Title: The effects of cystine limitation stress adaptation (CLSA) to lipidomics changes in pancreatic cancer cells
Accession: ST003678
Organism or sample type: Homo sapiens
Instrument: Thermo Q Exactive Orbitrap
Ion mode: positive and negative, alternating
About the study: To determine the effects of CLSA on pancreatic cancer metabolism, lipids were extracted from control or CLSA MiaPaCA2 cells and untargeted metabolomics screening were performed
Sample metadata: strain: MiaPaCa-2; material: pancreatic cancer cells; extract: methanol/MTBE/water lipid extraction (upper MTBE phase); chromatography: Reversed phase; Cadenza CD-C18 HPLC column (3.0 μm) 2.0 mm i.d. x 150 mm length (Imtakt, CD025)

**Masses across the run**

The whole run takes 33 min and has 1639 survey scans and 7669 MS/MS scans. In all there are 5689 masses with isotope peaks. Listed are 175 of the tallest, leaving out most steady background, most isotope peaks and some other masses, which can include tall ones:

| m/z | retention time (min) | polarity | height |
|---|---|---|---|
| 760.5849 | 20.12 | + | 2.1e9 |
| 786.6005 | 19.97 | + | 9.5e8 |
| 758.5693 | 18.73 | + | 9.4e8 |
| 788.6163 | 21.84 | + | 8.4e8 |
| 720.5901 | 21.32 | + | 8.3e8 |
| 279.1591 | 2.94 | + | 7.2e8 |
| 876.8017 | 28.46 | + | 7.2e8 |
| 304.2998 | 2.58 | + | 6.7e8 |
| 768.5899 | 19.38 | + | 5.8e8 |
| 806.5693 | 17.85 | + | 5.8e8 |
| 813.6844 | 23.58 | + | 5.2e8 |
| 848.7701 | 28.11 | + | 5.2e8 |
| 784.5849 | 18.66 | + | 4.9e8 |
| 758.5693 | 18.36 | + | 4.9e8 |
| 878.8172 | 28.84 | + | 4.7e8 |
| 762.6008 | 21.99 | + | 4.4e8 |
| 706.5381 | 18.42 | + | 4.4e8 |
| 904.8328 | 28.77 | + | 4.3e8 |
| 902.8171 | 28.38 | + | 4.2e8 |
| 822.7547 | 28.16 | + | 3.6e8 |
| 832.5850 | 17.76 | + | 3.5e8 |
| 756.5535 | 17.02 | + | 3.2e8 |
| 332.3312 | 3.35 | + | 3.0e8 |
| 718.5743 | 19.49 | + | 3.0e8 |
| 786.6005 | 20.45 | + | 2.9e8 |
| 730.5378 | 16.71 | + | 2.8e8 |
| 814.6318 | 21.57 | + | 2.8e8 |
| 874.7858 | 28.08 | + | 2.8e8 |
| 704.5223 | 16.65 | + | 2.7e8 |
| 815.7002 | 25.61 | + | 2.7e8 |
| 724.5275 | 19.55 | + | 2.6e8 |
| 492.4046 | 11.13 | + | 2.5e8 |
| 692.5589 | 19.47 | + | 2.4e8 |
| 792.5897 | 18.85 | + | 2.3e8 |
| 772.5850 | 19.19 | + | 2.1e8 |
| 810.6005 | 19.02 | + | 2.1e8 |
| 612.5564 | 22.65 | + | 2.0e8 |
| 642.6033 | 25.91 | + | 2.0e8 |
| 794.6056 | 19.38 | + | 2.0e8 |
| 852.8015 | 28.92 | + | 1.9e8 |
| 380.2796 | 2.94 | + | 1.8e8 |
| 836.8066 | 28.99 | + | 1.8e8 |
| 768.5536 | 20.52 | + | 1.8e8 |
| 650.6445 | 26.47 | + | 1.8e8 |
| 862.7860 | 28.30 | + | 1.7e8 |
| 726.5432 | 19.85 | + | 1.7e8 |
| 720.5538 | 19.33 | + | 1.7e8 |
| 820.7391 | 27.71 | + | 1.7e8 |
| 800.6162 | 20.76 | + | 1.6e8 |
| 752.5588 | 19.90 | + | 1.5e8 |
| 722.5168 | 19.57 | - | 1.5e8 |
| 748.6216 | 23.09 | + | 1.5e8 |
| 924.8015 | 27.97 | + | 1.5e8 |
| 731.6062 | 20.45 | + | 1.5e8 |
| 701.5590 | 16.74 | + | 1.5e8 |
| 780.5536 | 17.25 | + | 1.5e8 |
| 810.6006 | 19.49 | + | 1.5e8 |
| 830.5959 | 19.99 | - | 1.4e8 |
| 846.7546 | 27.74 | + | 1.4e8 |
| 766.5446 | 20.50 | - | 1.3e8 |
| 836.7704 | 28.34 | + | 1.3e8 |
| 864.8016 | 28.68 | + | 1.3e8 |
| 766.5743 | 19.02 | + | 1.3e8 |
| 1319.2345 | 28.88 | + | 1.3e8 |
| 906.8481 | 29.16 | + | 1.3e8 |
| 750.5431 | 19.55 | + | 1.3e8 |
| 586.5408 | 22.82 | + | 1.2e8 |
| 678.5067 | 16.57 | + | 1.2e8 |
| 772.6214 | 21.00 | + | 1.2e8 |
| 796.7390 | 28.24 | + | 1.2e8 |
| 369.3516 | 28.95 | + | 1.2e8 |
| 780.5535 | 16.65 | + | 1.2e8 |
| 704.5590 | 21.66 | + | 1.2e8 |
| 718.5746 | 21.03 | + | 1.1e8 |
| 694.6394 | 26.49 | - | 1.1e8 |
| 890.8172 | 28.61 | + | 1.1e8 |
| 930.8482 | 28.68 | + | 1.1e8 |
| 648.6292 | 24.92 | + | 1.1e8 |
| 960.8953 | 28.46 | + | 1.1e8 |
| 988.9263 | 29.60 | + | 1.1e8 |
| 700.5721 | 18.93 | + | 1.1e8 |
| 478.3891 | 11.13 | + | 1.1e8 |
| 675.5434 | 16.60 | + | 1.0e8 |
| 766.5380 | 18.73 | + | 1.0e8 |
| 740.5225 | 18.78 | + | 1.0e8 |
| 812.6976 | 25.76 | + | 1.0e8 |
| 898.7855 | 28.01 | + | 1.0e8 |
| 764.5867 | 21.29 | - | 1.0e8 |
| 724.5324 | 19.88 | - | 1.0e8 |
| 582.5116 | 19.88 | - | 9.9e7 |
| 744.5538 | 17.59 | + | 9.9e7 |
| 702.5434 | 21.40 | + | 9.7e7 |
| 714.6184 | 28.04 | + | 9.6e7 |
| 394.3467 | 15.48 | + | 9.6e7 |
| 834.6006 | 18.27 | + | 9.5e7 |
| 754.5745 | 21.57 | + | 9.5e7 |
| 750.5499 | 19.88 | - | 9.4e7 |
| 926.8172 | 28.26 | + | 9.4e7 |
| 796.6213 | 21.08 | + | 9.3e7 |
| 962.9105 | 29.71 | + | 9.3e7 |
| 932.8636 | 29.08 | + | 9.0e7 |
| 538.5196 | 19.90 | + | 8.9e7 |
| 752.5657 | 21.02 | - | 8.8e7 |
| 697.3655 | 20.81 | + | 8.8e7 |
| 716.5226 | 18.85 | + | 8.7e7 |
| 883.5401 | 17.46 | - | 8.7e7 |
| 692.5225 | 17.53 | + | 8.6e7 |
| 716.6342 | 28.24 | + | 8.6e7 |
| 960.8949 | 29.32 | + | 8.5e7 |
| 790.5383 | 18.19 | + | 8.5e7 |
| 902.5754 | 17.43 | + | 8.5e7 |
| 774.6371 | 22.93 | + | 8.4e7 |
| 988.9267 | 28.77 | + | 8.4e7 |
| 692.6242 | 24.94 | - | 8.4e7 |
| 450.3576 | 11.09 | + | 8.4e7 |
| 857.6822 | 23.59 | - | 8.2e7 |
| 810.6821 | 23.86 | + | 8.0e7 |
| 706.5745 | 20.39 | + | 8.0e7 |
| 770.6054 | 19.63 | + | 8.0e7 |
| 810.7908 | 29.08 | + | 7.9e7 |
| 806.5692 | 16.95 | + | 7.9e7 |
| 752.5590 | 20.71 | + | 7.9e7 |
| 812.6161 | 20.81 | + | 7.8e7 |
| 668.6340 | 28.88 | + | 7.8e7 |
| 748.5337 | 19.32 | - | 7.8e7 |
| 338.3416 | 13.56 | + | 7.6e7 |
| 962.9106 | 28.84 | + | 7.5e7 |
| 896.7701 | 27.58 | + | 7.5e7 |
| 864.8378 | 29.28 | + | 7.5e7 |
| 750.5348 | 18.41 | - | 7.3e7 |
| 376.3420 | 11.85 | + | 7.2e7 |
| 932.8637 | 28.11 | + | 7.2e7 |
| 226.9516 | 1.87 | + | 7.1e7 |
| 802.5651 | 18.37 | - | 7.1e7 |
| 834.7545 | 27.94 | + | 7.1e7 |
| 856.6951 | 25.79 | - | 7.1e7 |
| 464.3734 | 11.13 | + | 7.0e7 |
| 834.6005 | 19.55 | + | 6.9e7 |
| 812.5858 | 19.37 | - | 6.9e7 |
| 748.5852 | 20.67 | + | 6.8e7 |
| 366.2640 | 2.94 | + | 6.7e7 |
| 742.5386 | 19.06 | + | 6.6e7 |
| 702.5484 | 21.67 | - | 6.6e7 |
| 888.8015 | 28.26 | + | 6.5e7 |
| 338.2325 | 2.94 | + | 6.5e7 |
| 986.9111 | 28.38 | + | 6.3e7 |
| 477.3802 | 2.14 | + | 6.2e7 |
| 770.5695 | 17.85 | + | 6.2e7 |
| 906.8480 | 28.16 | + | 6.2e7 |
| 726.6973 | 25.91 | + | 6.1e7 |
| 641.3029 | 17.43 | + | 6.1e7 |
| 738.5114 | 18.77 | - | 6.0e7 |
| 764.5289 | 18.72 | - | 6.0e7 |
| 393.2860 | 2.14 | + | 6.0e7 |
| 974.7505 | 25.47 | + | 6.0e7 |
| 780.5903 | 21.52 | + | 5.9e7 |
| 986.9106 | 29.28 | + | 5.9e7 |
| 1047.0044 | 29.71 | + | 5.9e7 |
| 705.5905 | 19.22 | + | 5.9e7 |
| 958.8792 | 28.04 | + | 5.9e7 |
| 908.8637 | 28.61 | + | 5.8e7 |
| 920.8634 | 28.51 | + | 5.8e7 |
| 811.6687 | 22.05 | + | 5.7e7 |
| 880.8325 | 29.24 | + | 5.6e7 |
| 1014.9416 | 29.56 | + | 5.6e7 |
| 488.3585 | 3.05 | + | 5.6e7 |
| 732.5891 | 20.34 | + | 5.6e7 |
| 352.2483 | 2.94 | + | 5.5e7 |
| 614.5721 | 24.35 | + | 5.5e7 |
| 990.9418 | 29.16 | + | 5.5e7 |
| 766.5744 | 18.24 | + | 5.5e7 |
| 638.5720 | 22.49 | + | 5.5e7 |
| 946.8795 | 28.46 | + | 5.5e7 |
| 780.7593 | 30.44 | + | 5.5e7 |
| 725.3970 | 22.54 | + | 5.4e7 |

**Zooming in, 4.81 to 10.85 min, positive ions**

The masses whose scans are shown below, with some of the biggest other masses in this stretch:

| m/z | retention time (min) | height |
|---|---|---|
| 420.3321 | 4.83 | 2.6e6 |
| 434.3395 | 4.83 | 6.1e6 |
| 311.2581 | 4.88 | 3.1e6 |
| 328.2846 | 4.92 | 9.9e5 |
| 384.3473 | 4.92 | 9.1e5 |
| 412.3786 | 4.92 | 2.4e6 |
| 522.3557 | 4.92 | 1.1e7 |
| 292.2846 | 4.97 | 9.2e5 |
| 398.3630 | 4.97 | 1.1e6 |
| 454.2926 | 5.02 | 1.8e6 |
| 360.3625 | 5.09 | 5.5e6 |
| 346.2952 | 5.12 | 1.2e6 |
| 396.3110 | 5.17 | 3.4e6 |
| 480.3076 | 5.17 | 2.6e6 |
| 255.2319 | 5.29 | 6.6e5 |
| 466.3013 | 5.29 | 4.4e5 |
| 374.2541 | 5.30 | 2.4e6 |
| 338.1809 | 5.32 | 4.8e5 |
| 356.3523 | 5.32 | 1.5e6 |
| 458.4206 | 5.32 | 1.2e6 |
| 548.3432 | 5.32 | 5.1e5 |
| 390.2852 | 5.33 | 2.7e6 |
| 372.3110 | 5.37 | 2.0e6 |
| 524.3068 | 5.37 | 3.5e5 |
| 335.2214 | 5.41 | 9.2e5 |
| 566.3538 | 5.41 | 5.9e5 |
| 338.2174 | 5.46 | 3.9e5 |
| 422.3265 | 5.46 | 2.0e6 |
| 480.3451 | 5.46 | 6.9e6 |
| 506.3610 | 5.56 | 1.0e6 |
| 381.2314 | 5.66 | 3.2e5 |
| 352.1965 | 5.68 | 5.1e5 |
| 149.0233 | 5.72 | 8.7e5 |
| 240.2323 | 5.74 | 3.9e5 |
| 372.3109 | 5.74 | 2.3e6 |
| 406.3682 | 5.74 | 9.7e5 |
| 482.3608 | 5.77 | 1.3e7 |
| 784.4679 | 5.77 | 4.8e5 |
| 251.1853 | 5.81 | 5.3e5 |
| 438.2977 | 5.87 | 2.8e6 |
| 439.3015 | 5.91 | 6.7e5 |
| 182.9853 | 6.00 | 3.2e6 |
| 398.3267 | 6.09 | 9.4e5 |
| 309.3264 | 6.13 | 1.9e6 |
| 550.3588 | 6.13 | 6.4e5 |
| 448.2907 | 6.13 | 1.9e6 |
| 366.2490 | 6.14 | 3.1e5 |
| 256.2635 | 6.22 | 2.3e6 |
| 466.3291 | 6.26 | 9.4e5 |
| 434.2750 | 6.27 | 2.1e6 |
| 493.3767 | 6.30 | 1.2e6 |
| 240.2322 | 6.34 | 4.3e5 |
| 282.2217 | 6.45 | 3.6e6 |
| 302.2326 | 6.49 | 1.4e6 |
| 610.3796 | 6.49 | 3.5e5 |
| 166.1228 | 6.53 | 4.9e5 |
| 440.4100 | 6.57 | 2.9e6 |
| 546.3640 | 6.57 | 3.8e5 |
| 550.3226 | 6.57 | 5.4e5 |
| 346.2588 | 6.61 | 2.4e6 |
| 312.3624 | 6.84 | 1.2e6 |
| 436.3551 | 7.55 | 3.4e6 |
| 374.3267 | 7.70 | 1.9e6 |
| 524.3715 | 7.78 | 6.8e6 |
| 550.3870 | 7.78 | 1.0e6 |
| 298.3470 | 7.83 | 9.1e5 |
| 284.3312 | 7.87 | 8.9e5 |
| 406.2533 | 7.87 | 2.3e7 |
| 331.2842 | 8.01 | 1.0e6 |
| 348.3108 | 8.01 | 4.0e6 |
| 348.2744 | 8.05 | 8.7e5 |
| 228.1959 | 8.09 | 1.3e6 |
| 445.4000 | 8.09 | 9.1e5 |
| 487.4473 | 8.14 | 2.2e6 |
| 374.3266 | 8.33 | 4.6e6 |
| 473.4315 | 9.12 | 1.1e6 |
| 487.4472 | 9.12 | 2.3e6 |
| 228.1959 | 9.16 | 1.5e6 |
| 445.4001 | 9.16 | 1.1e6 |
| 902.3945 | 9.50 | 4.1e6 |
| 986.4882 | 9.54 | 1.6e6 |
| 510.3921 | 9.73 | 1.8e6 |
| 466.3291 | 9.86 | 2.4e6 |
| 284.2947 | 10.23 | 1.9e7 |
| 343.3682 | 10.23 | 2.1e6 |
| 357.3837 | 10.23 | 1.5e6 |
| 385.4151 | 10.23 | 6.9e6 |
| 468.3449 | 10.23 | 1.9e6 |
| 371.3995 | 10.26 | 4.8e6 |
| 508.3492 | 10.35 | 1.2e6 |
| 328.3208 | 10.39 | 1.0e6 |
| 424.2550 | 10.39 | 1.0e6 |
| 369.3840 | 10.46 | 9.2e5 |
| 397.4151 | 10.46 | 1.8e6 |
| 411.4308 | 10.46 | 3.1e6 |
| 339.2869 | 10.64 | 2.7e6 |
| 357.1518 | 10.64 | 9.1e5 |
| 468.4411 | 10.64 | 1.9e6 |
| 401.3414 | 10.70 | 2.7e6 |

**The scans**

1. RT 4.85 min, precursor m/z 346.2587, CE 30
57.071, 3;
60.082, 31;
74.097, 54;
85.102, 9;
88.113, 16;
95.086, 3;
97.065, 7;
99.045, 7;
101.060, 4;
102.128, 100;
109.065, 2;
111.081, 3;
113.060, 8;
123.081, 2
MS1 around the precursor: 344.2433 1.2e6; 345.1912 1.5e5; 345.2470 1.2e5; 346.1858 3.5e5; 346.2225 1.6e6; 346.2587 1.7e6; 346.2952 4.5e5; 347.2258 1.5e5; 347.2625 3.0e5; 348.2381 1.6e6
Best ion formula, uncertain: C18H36NO5+. The spectrum may be mixed.
Annotated peaks:
- 60.082 C3H10N+
- 74.097 C4H12N+
- 85.102 C6H13+
- 88.113 C5H14N+
- 97.065 C6H9O+
- 99.045 C5H7O2+
- 101.060 C5H9O2+
- 102.128 C6H16N+
- 113.060 C6H9O2+

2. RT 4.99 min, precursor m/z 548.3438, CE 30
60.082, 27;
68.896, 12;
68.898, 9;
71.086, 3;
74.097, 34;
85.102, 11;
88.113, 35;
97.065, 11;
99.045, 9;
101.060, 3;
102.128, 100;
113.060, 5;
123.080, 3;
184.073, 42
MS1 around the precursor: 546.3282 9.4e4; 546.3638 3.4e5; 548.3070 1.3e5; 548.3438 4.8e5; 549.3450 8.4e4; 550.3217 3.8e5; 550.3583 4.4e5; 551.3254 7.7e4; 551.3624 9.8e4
Small ions: 102.128 C6H16N+, 99.045 C5H7O2+, 97.065 C6H9O+, 88.113 C5H14N+, 85.102 C6H13+, 74.097 C4H12N+, 60.082 C3H10N+.

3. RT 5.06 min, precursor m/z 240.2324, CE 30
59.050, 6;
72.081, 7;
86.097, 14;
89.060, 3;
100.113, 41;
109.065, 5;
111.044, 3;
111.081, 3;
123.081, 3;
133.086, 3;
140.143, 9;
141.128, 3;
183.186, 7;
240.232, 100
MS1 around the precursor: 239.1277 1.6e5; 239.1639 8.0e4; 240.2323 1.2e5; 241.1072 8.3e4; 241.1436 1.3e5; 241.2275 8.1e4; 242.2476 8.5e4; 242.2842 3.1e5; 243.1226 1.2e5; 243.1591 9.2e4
Best ion formula, uncertain: C15H30NO+.
Annotated peaks:
- 59.050 C3H7O+
- 72.081 C4H10N+
- 86.097 C5H12N+
- 100.113 C6H14N+
- 109.065 C7H9O+
- 111.081 C7H11O+
- 123.081 C8H11O+
- 140.143 C9H18N+
- 141.128 C9H17O+ (loss of C6H13N)
- 240.232 C15H30NO+ precursor

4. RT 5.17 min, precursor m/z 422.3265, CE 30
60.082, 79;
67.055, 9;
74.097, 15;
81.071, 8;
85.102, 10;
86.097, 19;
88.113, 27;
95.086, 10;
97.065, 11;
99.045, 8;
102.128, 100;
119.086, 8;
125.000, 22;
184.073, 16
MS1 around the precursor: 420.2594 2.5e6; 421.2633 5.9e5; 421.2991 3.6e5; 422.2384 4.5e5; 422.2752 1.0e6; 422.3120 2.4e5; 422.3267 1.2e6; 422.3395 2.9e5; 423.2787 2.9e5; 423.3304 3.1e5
Best ion formula, uncertain: C25H44NO4+. The spectrum may be mixed.
Annotated peaks:
- 67.055 C5H7+
- 81.071 C6H9+
- 85.102 C6H13+
- 95.086 C7H11+
- 97.065 C6H9O+
- 99.045 C5H7O2+
- 119.086 C9H11+

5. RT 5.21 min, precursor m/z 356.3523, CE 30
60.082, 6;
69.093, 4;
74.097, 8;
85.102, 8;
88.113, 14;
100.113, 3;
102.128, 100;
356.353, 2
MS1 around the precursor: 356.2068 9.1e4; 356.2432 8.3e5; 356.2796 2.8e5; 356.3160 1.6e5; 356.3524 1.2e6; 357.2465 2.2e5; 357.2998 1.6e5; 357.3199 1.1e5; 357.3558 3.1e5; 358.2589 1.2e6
Ion formula C22H46NO2+; adduct and structure open.
Annotated peaks:
- 85.102 C6H13+
- 356.353 C22H46NO2+ precursor

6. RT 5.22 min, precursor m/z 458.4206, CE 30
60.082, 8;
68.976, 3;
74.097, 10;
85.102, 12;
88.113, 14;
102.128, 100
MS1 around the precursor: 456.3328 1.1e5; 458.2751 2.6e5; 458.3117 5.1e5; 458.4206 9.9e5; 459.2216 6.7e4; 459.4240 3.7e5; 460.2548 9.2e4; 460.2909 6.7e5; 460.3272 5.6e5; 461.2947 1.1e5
Best ion formula, uncertain: C27H56NO4+.
Annotated peaks:
- 85.102 C6H13+

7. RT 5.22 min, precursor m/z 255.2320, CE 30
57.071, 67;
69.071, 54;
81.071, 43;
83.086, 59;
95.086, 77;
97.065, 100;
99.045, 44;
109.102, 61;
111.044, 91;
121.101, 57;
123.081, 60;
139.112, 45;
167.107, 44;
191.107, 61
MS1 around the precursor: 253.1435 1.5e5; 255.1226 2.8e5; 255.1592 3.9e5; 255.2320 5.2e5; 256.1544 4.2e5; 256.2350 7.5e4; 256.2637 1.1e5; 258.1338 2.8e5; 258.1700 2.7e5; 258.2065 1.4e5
Ion formula C16H31O2+; adduct and structure open.
Annotated peaks:
- 57.071 C4H9+
- 69.071 C5H9+
- 81.071 C6H9+
- 83.086 C6H11+
- 95.086 C7H11+
- 97.065 C6H9O+
- 99.045 C5H7O2+
- 109.102 C8H13+
- 121.101 C9H13+
- 123.081 C8H11O+
- 139.112 C9H15O+

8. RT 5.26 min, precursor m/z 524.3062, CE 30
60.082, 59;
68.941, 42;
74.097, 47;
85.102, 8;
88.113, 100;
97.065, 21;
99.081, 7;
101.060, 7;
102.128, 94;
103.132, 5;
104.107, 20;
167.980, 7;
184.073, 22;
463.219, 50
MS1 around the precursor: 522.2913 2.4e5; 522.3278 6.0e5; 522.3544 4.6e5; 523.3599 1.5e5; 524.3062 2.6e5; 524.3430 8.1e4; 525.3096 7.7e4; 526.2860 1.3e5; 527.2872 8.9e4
Formula candidates: C24H46NO11+, score 0.78. If C24H46NO11+: fragment formulas: 101.060 C5H9O2+, 99.081 C6H11O+, 97.065 C6H9O+, 85.102 C6H13+.

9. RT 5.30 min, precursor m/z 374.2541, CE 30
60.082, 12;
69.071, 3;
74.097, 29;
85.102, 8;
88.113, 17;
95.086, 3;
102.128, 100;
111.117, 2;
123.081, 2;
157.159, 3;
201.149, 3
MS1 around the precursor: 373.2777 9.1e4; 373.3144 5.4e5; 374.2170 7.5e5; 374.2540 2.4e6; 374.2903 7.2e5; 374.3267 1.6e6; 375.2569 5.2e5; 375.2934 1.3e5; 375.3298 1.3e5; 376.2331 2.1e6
Best ion formula, uncertain: C19H36NO6+. The spectrum may be mixed.
Annotated peaks:
- 60.082 C3H10N+
- 74.097 C4H12N+
- 85.102 C6H13+
- 88.113 C5H14N+
- 102.128 C6H16N+

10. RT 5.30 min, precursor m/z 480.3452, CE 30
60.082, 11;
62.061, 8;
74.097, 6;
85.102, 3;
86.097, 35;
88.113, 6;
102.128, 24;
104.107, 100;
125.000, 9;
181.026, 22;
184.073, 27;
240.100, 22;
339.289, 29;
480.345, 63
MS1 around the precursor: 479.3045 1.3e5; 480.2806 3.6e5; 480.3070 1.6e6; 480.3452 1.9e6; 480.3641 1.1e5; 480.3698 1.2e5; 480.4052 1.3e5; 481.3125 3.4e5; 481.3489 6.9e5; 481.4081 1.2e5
Ion C24H51NO6P+, likely [M+H]+ of C24H50NO6P; structure open.
Annotated peaks:
- 60.082 C3H10N+
- 62.061 C2H8NO+
- 74.097 C4H12N+
- 86.097 C5H12N+
- 88.113 C5H14N+
- 102.128 C6H16N+
- 104.107 C5H14NO+
- 125.000 C2H6O4P+
- 181.026 C5H10O5P+
- 184.073 C5H15NO4P+
- 240.100 C8H19NO5P+
- 339.289 C21H39O3+
- 480.345 C24H51NO6P+ precursor

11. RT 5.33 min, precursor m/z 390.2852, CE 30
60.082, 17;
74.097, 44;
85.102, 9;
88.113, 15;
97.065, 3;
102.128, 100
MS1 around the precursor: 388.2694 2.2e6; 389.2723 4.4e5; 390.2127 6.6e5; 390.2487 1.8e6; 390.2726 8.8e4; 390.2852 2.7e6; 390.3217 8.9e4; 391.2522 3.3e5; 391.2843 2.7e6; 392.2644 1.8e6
Formula candidates: C20H40NO6+, score 0.92. If C20H40NO6+: fragments: 102.128 C6H16N+, 88.113 C5H14N+, 85.102 C6H13+, 74.097 C4H12N+, 60.082 C3H10N+. The spectrum may be mixed.

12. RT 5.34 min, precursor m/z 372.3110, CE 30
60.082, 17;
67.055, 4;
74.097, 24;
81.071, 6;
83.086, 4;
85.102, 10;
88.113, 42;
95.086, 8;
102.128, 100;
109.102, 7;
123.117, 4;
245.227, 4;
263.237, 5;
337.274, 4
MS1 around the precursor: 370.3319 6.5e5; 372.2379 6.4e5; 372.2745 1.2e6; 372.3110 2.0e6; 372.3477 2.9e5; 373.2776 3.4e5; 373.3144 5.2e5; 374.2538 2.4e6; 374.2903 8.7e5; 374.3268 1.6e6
Ion formula C21H42NO4+; adduct and structure open.
Annotated peaks:
- 81.071 C6H9+
- 85.102 C6H13+
- 95.086 C7H11+
- 109.102 C8H13+
- 245.227 C18H29+
- 263.237 C18H31O+

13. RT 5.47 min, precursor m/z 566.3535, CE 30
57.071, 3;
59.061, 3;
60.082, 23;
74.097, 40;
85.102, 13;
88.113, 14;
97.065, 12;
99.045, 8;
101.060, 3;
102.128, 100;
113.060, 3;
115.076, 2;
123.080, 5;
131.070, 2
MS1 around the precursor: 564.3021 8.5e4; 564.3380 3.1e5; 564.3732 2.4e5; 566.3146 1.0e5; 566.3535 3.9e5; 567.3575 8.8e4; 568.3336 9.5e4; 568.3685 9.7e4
Formula candidates: C27H52NO11+, score 0.80. If C27H52NO11+: fragments: 123.080 C8H11O+, 99.045 C5H7O2+, 97.065 C6H9O+, 85.102 C6H13+.

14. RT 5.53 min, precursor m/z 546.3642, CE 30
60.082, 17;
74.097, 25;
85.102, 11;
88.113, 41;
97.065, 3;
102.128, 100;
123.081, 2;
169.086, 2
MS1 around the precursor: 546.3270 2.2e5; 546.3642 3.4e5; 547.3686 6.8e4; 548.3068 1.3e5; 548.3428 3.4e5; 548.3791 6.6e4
Formula candidates: C28H52NO9+, score 0.86. If C28H52NO9+: fragments: 102.128 C6H16N+, 88.113 C5H14N+, 85.102 C6H13+, 74.097 C4H12N+, 60.082 C3H10N+.

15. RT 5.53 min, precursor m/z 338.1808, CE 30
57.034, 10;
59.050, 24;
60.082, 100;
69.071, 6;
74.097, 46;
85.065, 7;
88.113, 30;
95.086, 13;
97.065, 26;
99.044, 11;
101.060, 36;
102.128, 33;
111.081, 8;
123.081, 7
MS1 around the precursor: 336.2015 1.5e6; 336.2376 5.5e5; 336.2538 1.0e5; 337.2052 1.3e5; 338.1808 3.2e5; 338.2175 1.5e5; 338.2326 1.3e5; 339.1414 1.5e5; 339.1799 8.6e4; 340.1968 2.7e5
Best ion formula, uncertain: C14H28NO8+.
Annotated peaks:
- 57.034 C3H5O+
- 59.050 C3H7O+
- 69.071 C5H9+
- 85.065 C5H9O+
- 95.086 C7H11+
- 97.065 C6H9O+
- 99.044 C5H7O2+
- 101.060 C5H9O2+
- 111.081 C7H11O+
- 123.081 C8H11O+

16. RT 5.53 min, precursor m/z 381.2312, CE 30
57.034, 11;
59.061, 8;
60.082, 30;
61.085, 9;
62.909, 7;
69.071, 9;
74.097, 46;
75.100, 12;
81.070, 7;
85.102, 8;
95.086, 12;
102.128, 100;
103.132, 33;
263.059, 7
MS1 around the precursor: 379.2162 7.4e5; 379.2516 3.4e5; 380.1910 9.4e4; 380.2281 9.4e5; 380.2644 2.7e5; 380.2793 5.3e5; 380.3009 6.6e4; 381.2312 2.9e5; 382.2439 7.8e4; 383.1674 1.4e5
Small ions: 102.128 C6H16N+, 95.086 C7H11+, 85.102 C6H13+, 81.070 C6H9+, 74.097 C4H12N+, 69.071 C5H9+, 60.082 C3H10N+, 59.061 C2H7N2+, 57.034 C3H5O+.

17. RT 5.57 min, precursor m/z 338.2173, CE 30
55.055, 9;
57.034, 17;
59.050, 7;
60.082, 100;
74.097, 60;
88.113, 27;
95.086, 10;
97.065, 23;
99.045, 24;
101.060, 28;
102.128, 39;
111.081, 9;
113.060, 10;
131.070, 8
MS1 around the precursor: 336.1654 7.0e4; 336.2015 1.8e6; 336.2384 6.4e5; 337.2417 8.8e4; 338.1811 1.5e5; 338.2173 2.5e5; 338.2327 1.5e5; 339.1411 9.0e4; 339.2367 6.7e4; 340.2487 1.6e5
Best ion formula, uncertain: C15H32NO7+. The call may need more than this one scan. The spectrum may be mixed.
Annotated peaks:
- 55.055 C4H7+
- 57.034 C3H5O+
- 59.050 C3H7O+
- 95.086 C7H11+
- 97.065 C6H9O+
- 99.045 C5H7O2+
- 101.060 C5H9O2+
- 111.081 C7H11O+
- 113.060 C6H9O2+
- 131.070 C6H11O3+

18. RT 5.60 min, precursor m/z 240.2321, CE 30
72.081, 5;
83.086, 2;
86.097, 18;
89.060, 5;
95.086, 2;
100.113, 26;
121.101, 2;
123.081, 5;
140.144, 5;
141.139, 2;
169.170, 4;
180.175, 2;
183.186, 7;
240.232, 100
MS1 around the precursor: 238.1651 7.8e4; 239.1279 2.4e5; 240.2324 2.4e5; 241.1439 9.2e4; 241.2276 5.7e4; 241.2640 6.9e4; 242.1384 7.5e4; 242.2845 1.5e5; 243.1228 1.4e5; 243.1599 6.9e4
Best ion formula, uncertain: C15H30NO+.
Annotated peaks:
- 72.081 C4H10N+
- 83.086 C6H11+
- 86.097 C5H12N+
- 95.086 C7H11+
- 100.113 C6H14N+
- 121.101 C9H13+
- 123.081 C8H11O+
- 140.144 C9H18N+
- 180.175 C12H22N+ (loss of C3H8O)
- 240.232 C15H30NO+ precursor

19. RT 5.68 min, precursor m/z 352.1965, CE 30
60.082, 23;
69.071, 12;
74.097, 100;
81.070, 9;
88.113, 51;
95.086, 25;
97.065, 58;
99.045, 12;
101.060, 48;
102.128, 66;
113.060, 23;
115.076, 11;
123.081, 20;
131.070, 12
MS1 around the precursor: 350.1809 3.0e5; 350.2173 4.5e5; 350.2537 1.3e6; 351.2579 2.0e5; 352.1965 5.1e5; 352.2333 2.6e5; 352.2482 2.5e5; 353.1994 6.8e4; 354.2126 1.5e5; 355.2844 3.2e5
Best ion formula, uncertain: C15H30NO8+. The spectrum may be mixed.
Annotated peaks:
- 69.071 C5H9+
- 81.070 C6H9+
- 95.086 C7H11+
- 97.065 C6H9O+
- 99.045 C5H7O2+
- 101.060 C5H9O2+
- 113.060 C6H9O2+
- 115.076 C6H11O2+
- 123.081 C8H11O+
- 131.070 C6H11O3+

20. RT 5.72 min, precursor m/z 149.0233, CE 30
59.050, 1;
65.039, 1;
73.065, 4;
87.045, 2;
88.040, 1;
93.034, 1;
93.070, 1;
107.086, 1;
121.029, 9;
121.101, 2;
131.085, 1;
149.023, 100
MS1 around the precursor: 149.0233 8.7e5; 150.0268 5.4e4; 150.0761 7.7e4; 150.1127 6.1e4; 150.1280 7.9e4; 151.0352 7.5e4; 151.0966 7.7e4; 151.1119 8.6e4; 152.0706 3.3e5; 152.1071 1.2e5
Ion formula C8H5O3+; adduct and structure open.

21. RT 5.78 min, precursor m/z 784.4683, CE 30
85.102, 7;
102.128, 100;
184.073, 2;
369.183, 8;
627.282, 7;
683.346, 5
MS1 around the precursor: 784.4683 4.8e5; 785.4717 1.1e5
Small ions: 102.128 C6H16N+, 85.102 C6H13+.

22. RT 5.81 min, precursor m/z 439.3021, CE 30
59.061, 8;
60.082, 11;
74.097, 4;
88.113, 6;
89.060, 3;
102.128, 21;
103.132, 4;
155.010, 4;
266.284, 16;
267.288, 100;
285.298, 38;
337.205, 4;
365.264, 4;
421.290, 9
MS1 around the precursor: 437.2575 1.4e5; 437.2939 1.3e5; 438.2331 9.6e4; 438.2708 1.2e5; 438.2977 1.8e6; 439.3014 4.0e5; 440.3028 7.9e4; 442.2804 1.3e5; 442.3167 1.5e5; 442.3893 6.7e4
Ion formula C21H45NO6P+; adduct and structure open. The selected precursor is its M+1 isotope peak.

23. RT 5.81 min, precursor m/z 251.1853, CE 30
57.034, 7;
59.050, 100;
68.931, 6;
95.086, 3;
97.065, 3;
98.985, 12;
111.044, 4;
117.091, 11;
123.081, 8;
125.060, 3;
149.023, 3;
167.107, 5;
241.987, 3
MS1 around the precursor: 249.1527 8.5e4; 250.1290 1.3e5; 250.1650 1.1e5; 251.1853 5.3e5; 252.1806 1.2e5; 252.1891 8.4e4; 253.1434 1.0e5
[M+H]+ of C12H26O5; a weak lead is Tetrapropylene glycol, CC(O)COC(C)COC(C)COC(C)CO or something close to it.
Candidates for C12H26O5 [M+H]+, with the chance of each:
- Tetrapropylene glycol, CC(O)COC(C)COC(C)COC(C)CO 0.32
- CC(O)COCC(C)OC(C)COCC(C)O 0.07
- 1-[2-[2-(2-hydroxypropoxy)propoxy]propoxy]propan-2-ol, CC(O)COCC(C)OCC(C)OCC(C)O 0.06
- 3-[3-[3-(3-hydroxypropoxy)propoxy]propoxy]propan-1-ol, OCCCOCCCOCCCOCCCO 0.04
- not listed 0.51
Annotated peaks:
- 57.034 C3H5O+
- 59.050 C3H7O+
- 117.091 C6H13O2+
- 123.081 C8H11O+
- 167.107 C10H15O2+

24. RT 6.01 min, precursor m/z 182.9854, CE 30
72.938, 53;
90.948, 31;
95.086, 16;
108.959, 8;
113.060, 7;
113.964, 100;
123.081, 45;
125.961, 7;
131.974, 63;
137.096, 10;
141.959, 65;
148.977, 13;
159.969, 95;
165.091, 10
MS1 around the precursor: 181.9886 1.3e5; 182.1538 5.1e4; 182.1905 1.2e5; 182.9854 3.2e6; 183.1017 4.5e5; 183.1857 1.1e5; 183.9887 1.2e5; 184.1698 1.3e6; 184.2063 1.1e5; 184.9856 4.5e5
Likely inorganic or metal-containing ion.

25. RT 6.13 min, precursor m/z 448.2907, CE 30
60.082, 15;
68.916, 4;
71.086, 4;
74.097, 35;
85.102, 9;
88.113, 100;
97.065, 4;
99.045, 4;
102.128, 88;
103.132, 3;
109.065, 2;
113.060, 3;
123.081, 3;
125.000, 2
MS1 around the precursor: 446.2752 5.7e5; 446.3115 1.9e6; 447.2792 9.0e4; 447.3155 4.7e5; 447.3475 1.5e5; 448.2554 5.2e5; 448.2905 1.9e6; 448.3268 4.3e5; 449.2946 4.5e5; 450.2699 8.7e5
Formula candidates: C22H42NO8+, score 0.84. If C22H42NO8+: fragments: 97.065 C6H9O+, 85.102 C6H13+.

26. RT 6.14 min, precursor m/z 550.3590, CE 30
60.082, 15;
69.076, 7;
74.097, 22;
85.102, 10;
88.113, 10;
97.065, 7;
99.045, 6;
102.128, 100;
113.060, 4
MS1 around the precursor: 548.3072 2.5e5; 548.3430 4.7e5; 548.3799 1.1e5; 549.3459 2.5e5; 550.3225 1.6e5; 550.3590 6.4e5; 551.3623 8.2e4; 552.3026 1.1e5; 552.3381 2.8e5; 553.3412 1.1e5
Formula candidates: C27H52NO10+, score 0.69. If C27H52NO10+: fragment formulas: 113.060 C6H9O2+, 99.045 C5H7O2+, 97.065 C6H9O+, 85.102 C6H13+.

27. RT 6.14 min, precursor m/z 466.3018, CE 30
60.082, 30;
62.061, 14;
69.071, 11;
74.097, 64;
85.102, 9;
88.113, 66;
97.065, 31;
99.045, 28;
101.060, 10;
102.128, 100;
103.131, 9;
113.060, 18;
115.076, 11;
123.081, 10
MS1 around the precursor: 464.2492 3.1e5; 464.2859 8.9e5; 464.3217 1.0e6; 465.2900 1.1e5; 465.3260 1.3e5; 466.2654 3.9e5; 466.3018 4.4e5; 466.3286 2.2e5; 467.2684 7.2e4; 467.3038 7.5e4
Formula candidates: C22H44NO9+, score 0.83. If C22H44NO9+: fragments: 123.081 C8H11O+, 115.076 C6H11O2+, 113.060 C6H9O2+, 101.060 C5H9O2+, 99.045 C5H7O2+, 97.065 C6H9O+, 85.102 C6H13+, 69.071 C5H9+. The spectrum may be mixed.

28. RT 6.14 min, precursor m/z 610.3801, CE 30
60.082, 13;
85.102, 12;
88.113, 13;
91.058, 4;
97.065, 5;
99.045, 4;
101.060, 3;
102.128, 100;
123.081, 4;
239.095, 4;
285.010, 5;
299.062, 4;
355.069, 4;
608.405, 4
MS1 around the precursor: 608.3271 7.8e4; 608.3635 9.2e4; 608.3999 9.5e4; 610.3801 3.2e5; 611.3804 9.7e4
Formula candidates: C29H56NO12+, score 0.59. If C29H56NO12+: fragment formulas: 299.062 C9H15O11+, 285.010 C7H9O12+, 123.081 C8H11O+, 97.065 C6H9O+, 85.102 C6H13+.

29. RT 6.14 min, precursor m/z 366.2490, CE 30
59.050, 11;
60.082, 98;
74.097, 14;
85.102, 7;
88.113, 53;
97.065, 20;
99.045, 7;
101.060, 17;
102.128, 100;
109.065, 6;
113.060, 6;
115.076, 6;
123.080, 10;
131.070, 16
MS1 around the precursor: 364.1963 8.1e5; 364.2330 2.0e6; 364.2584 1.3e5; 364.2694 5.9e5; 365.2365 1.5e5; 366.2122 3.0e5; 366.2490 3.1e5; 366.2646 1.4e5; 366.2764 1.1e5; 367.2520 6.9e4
Best ion formula, uncertain: C17H36NO7+. The spectrum may be mixed.
Annotated peaks:
- 59.050 C3H7O+
- 85.102 C6H13+
- 97.065 C6H9O+
- 99.045 C5H7O2+
- 101.060 C5H9O2+
- 109.065 C7H9O+
- 113.060 C6H9O2+
- 115.076 C6H11O2+
- 123.080 C8H11O+
- 131.070 C6H11O3+

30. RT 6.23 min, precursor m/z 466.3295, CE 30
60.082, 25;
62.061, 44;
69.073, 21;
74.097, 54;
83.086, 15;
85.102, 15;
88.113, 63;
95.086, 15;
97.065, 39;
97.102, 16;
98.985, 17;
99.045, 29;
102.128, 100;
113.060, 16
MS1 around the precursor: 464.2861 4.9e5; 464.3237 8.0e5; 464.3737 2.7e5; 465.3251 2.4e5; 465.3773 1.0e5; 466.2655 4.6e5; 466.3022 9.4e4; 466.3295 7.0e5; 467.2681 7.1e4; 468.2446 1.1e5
Tentatively the lipid LPE O-18:1 (C23H48NO6P, [M+H]+). The call may need more than this one scan.
Annotated peaks:
- 60.082 C3H10N+
- 62.061 C2H8NO+
- 74.097 C4H12N+
- 83.086 C6H11+
- 85.102 C6H13+
- 88.113 C5H14N+
- 95.086 C7H11+
- 97.065 C6H9O+
- 97.102 C7H13+
- 98.985 H4O4P+
- 99.045 C5H7O2+
- 102.128 C6H16N+
- 113.060 C6H9O2+

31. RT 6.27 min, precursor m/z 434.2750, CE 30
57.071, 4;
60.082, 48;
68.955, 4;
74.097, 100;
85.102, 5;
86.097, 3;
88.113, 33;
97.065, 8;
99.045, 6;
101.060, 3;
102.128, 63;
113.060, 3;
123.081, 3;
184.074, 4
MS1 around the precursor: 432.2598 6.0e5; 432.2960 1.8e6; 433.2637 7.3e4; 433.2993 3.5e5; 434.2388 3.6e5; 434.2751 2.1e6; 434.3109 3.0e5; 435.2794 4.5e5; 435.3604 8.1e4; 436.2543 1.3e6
Formula candidates: C21H40NO8+, score 0.85. If C21H40NO8+: assigned product ions: 99.045 C5H7O2+, 97.065 C6H9O+, 85.102 C6H13+, 57.071 C4H9+.

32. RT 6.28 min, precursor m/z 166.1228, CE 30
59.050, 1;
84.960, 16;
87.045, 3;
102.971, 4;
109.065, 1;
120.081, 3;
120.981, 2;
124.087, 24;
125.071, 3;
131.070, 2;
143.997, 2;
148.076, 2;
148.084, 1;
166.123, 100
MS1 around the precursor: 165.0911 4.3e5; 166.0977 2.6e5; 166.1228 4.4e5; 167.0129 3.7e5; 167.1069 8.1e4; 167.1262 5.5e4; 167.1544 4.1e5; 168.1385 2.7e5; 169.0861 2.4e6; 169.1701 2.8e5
Best ion formula, uncertain: C10H16NO+. The call may need more than this one scan.

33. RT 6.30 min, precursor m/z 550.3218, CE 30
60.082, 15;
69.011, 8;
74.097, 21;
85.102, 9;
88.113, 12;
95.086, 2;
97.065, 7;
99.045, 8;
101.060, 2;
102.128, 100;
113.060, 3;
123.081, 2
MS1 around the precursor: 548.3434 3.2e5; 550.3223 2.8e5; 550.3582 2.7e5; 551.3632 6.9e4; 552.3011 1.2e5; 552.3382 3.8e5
Formula candidates: C26H48NO11+, score 0.83. If C26H48NO11+: peaks explained: 99.045 C5H7O2+, 97.065 C6H9O+, 85.102 C6H13+.

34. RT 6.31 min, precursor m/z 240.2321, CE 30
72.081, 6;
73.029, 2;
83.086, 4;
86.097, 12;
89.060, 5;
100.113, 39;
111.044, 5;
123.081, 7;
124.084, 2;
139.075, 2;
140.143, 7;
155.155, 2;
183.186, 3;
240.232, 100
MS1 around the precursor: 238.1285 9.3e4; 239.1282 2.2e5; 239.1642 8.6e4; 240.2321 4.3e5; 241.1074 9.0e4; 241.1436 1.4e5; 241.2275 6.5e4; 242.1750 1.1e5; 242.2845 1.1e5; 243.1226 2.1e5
Best ion formula, uncertain: C15H30NO+.
Annotated peaks:
- 72.081 C4H10N+
- 83.086 C6H11+
- 86.097 C5H12N+
- 100.113 C6H14N+
- 123.081 C8H11O+
- 140.143 C9H18N+
- 240.232 C15H30NO+ precursor

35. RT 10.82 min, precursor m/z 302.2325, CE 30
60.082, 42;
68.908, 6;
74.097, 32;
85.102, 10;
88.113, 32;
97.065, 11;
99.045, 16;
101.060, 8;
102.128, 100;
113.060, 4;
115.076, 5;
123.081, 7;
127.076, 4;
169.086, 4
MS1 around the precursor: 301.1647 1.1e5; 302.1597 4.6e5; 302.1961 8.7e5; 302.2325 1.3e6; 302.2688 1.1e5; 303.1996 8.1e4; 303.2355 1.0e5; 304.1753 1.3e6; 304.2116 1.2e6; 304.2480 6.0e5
Best ion formula, uncertain: C16H32NO4+. The spectrum may be mixed.
Annotated peaks:
- 85.102 C6H13+
- 97.065 C6H9O+
- 99.045 C5H7O2+
- 101.060 C5H9O2+
- 113.060 C6H9O2+
- 115.076 C6H11O2+
- 123.081 C8H11O+
- 127.076 C7H11O2+

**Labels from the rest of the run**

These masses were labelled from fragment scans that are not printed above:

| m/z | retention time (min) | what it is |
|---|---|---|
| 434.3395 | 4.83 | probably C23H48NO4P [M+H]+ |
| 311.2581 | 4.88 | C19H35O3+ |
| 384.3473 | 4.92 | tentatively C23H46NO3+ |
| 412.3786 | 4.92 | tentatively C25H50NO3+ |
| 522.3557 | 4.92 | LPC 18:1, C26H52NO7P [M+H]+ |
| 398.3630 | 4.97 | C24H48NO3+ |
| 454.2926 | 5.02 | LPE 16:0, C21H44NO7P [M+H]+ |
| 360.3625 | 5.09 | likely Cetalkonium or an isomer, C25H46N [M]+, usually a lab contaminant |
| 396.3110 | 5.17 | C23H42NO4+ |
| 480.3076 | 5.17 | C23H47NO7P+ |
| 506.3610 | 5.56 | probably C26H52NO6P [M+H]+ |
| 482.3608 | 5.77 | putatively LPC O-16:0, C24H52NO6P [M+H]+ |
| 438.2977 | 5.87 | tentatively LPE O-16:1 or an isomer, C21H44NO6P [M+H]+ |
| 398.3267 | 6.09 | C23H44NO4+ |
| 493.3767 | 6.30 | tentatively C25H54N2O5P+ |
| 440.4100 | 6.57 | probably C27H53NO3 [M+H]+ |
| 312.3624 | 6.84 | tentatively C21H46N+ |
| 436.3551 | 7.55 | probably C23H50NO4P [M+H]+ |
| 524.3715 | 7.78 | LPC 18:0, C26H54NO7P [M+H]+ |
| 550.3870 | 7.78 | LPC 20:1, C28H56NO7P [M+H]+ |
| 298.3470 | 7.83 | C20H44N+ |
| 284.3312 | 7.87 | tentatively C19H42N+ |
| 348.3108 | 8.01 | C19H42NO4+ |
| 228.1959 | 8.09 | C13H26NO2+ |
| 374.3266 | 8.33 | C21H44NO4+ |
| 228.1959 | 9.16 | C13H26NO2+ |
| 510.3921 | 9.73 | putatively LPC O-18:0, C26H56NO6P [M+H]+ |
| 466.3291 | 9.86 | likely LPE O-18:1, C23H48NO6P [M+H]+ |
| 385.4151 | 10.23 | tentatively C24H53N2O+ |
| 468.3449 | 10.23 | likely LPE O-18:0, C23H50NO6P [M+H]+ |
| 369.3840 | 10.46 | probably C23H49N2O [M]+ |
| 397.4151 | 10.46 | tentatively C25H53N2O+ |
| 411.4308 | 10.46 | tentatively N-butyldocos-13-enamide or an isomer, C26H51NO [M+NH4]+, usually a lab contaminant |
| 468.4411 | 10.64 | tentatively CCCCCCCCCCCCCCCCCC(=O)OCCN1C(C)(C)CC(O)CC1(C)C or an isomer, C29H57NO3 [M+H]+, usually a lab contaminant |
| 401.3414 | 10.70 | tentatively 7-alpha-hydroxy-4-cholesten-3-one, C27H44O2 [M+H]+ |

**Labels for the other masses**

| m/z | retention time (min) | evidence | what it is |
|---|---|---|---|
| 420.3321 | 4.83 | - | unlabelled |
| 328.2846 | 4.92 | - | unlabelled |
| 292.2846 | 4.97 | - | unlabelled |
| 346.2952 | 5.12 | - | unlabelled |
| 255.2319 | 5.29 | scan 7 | C16H31O2+ |
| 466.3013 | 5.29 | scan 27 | unlabelled |
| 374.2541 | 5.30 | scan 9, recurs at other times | tentatively C19H36NO6+ (the spectrum may be mixed) (perhaps background, or a peak's tail) |
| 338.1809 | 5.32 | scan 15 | tentatively C14H28NO8+ |
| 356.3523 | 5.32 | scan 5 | C22H46NO2+ |
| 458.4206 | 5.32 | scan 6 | tentatively C27H56NO4+ |
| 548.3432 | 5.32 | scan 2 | unlabelled |
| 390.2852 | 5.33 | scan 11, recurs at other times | unlabelled (perhaps background, or a peak's tail) |
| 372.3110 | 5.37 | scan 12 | C21H42NO4+ |
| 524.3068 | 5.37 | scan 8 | unlabelled |
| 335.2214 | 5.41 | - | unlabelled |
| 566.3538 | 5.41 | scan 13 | unlabelled |
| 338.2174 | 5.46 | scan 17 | tentatively C15H32NO7+ (the spectrum may be mixed) |
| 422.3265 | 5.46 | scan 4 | tentatively C25H44NO4+ (the spectrum may be mixed) |
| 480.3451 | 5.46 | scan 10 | probably C24H50NO6P [M+H]+ |
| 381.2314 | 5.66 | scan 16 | unlabelled |
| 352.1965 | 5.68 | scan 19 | tentatively C15H30NO8+ (the spectrum may be mixed) |
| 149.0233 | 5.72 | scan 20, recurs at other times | probably C8H5O3+ (perhaps background, or a peak's tail) |
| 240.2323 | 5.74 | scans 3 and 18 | tentatively C15H30NO+ |
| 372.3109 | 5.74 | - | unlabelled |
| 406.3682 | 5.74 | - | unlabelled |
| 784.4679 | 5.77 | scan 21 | unlabelled |
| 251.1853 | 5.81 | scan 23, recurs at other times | tentatively Tetrapropylene glycol or an isomer, C12H26O5 [M+H]+, usually a lab contaminant (perhaps background, or a peak's tail) |
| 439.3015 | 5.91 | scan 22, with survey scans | probably an isotope peak of 438.2977 |
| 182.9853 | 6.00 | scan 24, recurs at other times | probably an inorganic or metal-containing ion (perhaps background, or a peak's tail) |
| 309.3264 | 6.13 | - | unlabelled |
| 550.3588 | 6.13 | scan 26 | unlabelled |
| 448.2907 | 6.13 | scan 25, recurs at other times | unlabelled (perhaps background, or a peak's tail) |
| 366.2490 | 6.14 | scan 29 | tentatively C17H36NO7+ (the spectrum may be mixed) |
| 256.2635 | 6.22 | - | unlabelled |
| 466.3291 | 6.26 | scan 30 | tentatively LPE O-18:1, C23H48NO6P [M+H]+ |
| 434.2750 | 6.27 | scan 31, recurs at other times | unlabelled (perhaps background, or a peak's tail) |
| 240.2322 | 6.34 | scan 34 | tentatively C15H30NO+ |
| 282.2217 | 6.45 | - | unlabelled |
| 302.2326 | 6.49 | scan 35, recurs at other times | tentatively C16H32NO4+ (the spectrum may be mixed) (perhaps background, or a peak's tail) |
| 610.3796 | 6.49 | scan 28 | unlabelled |
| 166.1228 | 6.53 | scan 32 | tentatively C10H16NO+ |
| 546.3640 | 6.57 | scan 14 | unlabelled |
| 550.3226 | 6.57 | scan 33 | unlabelled |
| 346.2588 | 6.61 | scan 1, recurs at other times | tentatively C18H36NO5+ (the spectrum may be mixed) (perhaps background, or a peak's tail) |
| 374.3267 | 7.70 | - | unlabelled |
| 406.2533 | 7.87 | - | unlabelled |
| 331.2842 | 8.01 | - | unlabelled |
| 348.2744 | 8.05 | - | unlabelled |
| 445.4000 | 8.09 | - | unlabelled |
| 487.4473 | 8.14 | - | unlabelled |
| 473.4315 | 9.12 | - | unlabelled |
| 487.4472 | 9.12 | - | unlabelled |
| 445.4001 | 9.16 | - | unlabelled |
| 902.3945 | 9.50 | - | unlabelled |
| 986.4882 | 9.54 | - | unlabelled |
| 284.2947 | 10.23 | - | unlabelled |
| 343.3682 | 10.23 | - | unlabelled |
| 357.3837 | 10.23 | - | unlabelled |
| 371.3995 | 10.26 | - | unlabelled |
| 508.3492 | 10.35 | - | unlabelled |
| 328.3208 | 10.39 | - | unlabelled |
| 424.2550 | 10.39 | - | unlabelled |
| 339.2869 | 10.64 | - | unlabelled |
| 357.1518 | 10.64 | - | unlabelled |